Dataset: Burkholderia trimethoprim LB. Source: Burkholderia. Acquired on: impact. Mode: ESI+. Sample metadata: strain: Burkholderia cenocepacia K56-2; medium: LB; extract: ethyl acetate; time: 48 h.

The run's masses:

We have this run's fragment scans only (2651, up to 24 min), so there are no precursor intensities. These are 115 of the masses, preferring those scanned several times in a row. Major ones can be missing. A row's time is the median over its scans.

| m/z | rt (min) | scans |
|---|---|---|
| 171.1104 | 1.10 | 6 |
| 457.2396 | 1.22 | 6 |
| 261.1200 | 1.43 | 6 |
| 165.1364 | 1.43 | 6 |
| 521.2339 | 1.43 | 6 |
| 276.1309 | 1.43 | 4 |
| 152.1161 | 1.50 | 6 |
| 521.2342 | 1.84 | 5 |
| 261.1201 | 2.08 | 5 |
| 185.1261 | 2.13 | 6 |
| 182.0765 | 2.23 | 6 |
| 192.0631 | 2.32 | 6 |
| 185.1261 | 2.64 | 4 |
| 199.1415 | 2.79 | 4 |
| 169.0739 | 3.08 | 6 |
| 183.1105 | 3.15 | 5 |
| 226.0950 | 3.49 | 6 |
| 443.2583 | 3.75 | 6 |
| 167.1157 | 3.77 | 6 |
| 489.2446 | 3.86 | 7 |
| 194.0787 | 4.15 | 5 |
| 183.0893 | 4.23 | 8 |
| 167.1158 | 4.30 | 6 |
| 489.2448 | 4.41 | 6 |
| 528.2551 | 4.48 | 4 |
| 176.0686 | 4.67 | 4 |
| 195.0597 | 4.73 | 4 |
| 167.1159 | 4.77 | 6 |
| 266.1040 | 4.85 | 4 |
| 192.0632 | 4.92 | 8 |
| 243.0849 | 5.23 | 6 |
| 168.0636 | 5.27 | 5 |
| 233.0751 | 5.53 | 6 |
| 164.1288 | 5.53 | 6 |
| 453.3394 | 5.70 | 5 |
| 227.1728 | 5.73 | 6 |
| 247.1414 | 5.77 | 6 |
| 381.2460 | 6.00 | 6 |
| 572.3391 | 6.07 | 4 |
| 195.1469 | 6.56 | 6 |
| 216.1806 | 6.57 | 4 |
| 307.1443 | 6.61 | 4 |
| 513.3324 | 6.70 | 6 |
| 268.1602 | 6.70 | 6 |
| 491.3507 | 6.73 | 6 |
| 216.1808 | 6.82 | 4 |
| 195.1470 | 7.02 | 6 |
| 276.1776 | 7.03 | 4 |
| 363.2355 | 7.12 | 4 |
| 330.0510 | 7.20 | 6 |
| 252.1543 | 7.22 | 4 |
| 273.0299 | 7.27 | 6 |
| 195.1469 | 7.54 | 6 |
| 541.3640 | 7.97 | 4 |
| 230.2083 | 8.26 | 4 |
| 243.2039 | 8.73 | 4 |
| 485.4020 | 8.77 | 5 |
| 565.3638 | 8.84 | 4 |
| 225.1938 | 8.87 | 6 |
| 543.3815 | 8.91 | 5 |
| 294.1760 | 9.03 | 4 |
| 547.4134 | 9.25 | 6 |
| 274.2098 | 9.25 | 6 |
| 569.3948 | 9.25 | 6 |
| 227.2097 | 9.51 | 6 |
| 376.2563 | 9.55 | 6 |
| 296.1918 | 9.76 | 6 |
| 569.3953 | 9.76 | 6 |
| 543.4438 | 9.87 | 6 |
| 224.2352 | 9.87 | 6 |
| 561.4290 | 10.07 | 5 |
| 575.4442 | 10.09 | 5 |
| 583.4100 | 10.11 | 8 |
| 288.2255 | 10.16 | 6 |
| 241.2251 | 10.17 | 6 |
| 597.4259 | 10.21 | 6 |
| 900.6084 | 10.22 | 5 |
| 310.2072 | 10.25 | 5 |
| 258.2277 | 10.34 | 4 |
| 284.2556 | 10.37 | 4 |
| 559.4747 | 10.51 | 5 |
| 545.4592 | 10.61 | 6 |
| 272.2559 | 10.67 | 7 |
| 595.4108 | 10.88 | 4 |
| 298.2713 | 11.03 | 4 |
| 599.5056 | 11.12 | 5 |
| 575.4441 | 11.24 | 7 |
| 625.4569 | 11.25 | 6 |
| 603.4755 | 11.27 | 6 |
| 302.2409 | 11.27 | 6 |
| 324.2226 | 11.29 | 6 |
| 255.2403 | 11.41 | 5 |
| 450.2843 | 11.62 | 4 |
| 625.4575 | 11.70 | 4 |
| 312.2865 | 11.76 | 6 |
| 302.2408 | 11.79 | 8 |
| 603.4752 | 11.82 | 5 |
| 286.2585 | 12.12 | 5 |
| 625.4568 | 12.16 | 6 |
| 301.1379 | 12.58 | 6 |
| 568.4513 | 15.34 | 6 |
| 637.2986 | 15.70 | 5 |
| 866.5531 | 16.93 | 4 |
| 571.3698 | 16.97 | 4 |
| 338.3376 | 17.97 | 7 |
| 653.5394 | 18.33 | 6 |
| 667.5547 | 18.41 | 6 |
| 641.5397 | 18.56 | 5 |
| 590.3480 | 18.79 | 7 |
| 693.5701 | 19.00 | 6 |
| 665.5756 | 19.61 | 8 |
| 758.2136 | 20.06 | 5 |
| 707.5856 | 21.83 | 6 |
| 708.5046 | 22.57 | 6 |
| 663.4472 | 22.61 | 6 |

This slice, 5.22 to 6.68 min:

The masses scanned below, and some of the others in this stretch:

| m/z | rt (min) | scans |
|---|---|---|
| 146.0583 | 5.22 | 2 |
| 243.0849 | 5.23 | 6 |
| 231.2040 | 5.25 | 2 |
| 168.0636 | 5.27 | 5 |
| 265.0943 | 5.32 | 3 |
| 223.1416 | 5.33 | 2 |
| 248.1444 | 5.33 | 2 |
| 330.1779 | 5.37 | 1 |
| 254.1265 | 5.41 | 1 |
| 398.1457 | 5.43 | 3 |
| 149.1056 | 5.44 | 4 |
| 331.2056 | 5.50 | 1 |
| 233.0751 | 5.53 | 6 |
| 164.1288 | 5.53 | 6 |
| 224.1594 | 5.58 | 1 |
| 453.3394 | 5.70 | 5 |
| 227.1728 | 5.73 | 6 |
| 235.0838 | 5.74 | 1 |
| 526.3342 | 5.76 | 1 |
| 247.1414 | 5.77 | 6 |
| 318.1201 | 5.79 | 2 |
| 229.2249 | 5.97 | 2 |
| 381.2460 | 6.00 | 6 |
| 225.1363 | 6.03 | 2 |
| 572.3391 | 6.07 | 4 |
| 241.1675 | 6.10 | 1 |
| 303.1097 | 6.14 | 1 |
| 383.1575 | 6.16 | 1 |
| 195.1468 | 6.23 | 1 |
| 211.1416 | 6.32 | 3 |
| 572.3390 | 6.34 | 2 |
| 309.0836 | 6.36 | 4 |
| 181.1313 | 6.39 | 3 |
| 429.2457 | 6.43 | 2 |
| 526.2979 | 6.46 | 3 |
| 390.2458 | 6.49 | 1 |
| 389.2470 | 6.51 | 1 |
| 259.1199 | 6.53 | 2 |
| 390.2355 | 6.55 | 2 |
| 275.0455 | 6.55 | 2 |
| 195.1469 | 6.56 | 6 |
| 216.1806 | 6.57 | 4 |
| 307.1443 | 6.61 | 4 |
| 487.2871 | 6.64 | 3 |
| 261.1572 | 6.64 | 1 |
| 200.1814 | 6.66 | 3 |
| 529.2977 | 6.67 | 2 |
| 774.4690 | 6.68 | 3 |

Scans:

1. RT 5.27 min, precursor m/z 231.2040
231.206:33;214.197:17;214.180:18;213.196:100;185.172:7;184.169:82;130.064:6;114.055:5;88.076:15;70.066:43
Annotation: Fragment formulas: 214.180 C12H24NO2+, 213.196 C12H25N2O+, 184.169 C11H22NO+, 70.066 C4H8N+. Likely formula C12H26N2O2 ([M+H]+, ion C12H27N2O2+).

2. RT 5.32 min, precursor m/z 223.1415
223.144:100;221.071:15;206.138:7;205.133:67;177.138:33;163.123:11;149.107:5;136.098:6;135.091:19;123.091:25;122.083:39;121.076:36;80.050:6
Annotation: Assigned ions: 205.133 C12H17N2O+, 177.138 C11H17N2+, 121.076 C7H9N2+. Tentative composition C12H19N2O2+.

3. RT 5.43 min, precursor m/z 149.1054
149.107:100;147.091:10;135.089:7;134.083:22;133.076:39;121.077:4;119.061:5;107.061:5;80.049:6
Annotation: Fragments: 133.076 C8H9N2+, 80.049 C5H6N+. Likely formula C9H12N2 ([M+H]+, ion C9H13N2+).

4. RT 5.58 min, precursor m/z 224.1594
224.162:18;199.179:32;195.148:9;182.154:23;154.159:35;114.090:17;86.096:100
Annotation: Low-mass fragments fit 86.096 C5H12N+.

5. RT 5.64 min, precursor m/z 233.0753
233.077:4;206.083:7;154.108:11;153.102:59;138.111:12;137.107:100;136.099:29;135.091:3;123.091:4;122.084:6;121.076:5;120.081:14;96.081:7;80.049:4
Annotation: Low-mass fragments fit 120.081 C8H10N+. Formula candidates: C12H13N2OS+ 0.46; C9H17N2OS2+ 0.09.

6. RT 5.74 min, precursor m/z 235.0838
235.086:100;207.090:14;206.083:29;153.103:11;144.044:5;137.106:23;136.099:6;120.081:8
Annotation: Mass differences fit CO to 207.090, H3PO4 to 137.106. Low-mass fragments fit 120.081 C8H10N+.

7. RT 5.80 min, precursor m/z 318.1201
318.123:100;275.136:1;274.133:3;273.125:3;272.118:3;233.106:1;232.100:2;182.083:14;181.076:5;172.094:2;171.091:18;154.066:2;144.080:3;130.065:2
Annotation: Peaks explained: 274.133 C18H16N3+, 272.118 C18H14N3+, 181.076 C12H9N2+, 171.091 C11H11N2+, 154.066 C11H8N+, 144.080 C10H10N+. The ion is C19H16N3O2+.

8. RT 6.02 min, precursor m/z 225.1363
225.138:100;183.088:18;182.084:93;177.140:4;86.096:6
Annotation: Likely formula C15H16N2 ([M+H]+, ion C15H17N2+).

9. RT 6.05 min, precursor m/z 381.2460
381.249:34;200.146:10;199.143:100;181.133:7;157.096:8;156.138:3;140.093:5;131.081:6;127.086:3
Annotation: Assigned product ions: 199.143 C10H19N2O2+, 181.133 C10H17N2O+, 157.096 C7H13N2O2+, 131.081 C5H11N2O2+. Tentative composition C19H33N4O4+.

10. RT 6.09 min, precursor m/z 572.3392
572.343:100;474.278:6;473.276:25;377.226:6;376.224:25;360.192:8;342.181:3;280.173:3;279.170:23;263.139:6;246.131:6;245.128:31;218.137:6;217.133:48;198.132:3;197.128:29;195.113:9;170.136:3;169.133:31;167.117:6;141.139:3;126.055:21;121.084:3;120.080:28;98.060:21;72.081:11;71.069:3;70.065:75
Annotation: Assigned product ions: 245.128 C14H17N2O2+, 217.133 C13H17N2O+, 169.133 C9H17N2O+, 70.065 C4H8N+. Tentatively CC(C)CC(NC(=O)C(Cc1ccccc1)NC(=O)C1CCCN1C(=O)C1CCCN1C(=O)C(N)C(C)C)C(=O)O or a related isomer (C30H45N5O6, [M+H]+). Likely class: Polypeptides.

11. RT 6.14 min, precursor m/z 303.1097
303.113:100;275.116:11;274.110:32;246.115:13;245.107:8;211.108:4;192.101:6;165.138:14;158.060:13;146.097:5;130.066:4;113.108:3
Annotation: Fragments: 245.107 C17H13N2+, 158.060 C10H8NO+, 130.066 C9H8N+. Likely formula C19H14N2O2 ([M+H]+, ion C19H15N2O2+).

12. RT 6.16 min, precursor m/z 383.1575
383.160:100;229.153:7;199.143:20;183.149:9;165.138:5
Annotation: Tentative composition C16H28N2NaO5S+. This ion alone may not settle the call.

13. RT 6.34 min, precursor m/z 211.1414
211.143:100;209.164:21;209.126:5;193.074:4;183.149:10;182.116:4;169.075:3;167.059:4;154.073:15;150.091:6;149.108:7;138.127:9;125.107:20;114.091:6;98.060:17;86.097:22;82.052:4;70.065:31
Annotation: Likely Cyclo(proline-leucine), CC(C)CC1NC(=O)C2CCCN2C1=O or a close isomer (C11H18N2O2, [M+H]+).

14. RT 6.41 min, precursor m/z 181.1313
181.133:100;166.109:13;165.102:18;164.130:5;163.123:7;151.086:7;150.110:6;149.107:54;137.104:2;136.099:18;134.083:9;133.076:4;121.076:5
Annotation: Fragment formulas: 165.102 C9H13N2O+, 163.123 C10H15N2+, 151.086 C8H11N2O+, 149.107 C9H13N2+. Likely formula C10H16N2O ([M+H]+, ion C10H17N2O+).
Chance of each structure for C10H16N2O [M+H]+: 1-oxido-2,5-di(propan-2-yl)pyrazin-1-ium, CC(C)c1c[n+]([O-])c(C(C)C)cn1 0.36; not listed 0.64

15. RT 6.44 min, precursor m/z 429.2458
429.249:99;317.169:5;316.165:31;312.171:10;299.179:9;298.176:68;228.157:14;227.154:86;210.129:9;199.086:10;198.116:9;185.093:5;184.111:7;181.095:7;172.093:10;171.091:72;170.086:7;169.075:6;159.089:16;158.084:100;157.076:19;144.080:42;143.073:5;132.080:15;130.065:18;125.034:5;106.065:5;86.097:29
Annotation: Fragment formulas: 227.154 C15H19N2+, 171.091 C11H11N2+. Likely formula C23H32N4O4 ([M+H]+, ion C23H33N4O4+).

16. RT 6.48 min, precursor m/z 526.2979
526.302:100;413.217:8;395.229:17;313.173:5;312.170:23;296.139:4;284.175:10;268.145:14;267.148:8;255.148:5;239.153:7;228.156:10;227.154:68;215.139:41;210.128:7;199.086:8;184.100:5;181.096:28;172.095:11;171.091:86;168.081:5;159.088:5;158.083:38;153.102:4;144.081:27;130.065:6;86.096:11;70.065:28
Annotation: Fragments: 227.154 C15H19N2+, 215.139 C10H19N2O3+, 171.091 C11H11N2+. Tentative composition C28H40N5O5+.
Chance of each structure for C28H39N5O5 [M+H]+: CC(C)CC1NC(C(=O)NCC(=O)N2CCCC2C(=O)NC(C(=O)O)C(C)C)Cc2c[nH]c3cccc1c23 (in silico) 0.11; not listed 0.89

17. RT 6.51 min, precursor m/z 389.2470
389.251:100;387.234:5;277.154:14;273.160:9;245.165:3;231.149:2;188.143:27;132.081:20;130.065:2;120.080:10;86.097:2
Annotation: Tentative composition C18H34N3O6+. The selected precursor is its M+1 isotope peak.

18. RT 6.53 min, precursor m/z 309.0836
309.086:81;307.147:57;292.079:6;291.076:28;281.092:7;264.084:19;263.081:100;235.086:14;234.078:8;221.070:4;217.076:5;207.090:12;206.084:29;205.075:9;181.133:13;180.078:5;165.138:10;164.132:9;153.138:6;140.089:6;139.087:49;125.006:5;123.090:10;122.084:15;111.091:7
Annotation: Likely formula C17H12N2O4 ([M+H]+, ion C17H13N2O4+). Likely class: Harmala alkaloids.
Chance of each structure for C17H12N2O4 [M+H]+: Flazin, O=C(O)c1cc2c([nH]c3ccccc32)c(-c2ccc(CO)o2)n1 0.47; Chaetominedione, O=c1[nH]c(=O)c(-c2ccc(CO)o2)c2[nH]c3ccccc3cc1-2 0.10; O=C1c2ccncc2-c2[nH]c(=O)c3cc(CO)c(CO)cc3c21 0.07; O=C1c2ncccc2-c2[nH]c(=O)c3cc(CO)c(CO)cc3c21 0.05; not listed 0.31

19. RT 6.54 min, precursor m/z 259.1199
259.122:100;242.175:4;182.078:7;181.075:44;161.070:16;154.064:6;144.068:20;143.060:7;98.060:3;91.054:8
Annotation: Likely formula C18H14N2 ([M+H]+, ion C18H15N2+).
Chance of each structure for C18H14N2 [M+H]+: 1-benzyl-9H-pyrido[3,4-b]indole, c1ccc(Cc2nccc3c2[nH]c2ccccc23)cc1 0.05; Marinoquinoline C, c1ccc(Cc2nc3ccccc3c3cc[nH]c23)cc1 0.05; 4-benzylpyrrolo[1,2-a]quinoxaline, c1ccc(Cc2nc3ccccc3n3cccc23)cc1 0.04; not listed 0.86

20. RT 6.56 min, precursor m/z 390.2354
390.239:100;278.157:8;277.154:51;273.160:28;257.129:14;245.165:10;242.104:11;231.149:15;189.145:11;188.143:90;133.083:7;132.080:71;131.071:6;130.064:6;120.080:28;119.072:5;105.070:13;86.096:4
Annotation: Assigned product ions: 277.154 C15H21N2O3+, 273.160 C16H21N2O2+, 231.149 C14H19N2O+, 188.143 C13H18N+, 132.080 C9H10N+, 120.080 C8H10N+. Tentative composition C21H32N3O4+.

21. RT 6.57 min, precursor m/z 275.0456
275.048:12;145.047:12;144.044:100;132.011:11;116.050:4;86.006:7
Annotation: Likely formula C13H10N2O3S ([M+H]+, ion C13H11N2O3S+).
Chance of each structure for C13H10N2O3S [M+H]+: Indolokine A4, O=C(C1=NC(C(=O)O)CS1)c1c[nH]c2ccccc12 0.49; not listed 0.51

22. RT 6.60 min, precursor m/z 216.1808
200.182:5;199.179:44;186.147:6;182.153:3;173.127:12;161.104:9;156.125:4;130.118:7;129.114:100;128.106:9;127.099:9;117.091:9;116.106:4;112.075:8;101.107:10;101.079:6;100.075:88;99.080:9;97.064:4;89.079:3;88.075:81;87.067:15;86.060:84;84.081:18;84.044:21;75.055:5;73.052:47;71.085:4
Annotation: Low-mass fragments fit 101.107 C5H13N2+. Formula candidates: C9H22N5O+ 0.37.

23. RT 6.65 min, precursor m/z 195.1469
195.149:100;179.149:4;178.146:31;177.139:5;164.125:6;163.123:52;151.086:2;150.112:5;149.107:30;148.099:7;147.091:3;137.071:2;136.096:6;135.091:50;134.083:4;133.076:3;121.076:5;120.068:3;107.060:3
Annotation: The ion is C11H19N2O+. Likely class: Diazines.

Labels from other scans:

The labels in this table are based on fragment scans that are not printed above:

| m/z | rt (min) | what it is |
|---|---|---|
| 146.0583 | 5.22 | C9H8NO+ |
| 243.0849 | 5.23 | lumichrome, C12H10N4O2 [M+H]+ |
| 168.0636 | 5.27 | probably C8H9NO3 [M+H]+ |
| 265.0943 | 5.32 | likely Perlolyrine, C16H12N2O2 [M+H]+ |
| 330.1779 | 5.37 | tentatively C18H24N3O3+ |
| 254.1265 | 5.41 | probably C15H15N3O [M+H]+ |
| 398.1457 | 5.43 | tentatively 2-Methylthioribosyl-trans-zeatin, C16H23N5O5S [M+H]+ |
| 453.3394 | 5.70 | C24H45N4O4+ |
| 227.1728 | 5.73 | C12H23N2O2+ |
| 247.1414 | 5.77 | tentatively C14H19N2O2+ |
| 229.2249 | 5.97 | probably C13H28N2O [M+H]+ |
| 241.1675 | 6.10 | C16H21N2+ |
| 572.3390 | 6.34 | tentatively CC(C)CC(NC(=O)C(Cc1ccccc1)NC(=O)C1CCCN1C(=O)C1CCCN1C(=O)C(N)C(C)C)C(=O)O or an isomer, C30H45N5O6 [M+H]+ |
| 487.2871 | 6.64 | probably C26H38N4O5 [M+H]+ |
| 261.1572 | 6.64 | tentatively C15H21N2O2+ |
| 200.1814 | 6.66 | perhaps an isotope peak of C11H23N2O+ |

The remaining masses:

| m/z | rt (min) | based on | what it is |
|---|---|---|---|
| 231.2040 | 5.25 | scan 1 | probably C12H26N2O2 [M+H]+ |
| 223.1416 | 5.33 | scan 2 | tentatively C12H19N2O2+ |
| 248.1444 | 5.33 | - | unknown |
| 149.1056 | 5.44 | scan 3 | probably C9H12N2 [M+H]+ |
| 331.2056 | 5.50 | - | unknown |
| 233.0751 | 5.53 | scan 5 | unknown |
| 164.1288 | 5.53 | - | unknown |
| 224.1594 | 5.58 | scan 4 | unknown |
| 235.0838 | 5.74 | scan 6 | unknown |
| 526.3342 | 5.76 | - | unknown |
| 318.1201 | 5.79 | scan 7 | C19H16N3O2+ |
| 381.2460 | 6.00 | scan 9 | tentatively C19H33N4O4+ |
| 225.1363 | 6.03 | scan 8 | probably C15H16N2 [M+H]+ |
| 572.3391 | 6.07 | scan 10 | tentatively CC(C)CC(NC(=O)C(Cc1ccccc1)NC(=O)C1CCCN1C(=O)C1CCCN1C(=O)C(N)C(C)C)C(=O)O or an isomer, C30H45N5O6 [M+H]+ |
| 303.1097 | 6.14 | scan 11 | probably C19H14N2O2 [M+H]+ |
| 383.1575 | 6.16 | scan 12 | tentatively C16H28N2NaO5S+ |
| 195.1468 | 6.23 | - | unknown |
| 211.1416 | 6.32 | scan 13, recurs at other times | likely Cyclo(proline-leucine) or an isomer, C11H18N2O2 [M+H]+ (perhaps background, or a peak's tail) |
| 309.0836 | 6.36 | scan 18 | probably C17H12N2O4 [M+H]+ |
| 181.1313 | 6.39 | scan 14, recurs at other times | probably C10H16N2O [M+H]+ (perhaps background, or a peak's tail) |
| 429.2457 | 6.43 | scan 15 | probably C23H32N4O4 [M+H]+ |
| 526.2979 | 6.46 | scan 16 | tentatively C28H40N5O5+ |
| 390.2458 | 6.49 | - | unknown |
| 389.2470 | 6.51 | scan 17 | perhaps an isotope peak of C18H34N3O6+ |
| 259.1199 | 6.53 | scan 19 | probably C18H14N2 [M+H]+ |
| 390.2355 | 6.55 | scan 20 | tentatively C21H32N3O4+ |
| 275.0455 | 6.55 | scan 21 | probably C13H10N2O3S [M+H]+ |
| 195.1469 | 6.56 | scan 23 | C11H19N2O+ |
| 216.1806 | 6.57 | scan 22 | unknown |
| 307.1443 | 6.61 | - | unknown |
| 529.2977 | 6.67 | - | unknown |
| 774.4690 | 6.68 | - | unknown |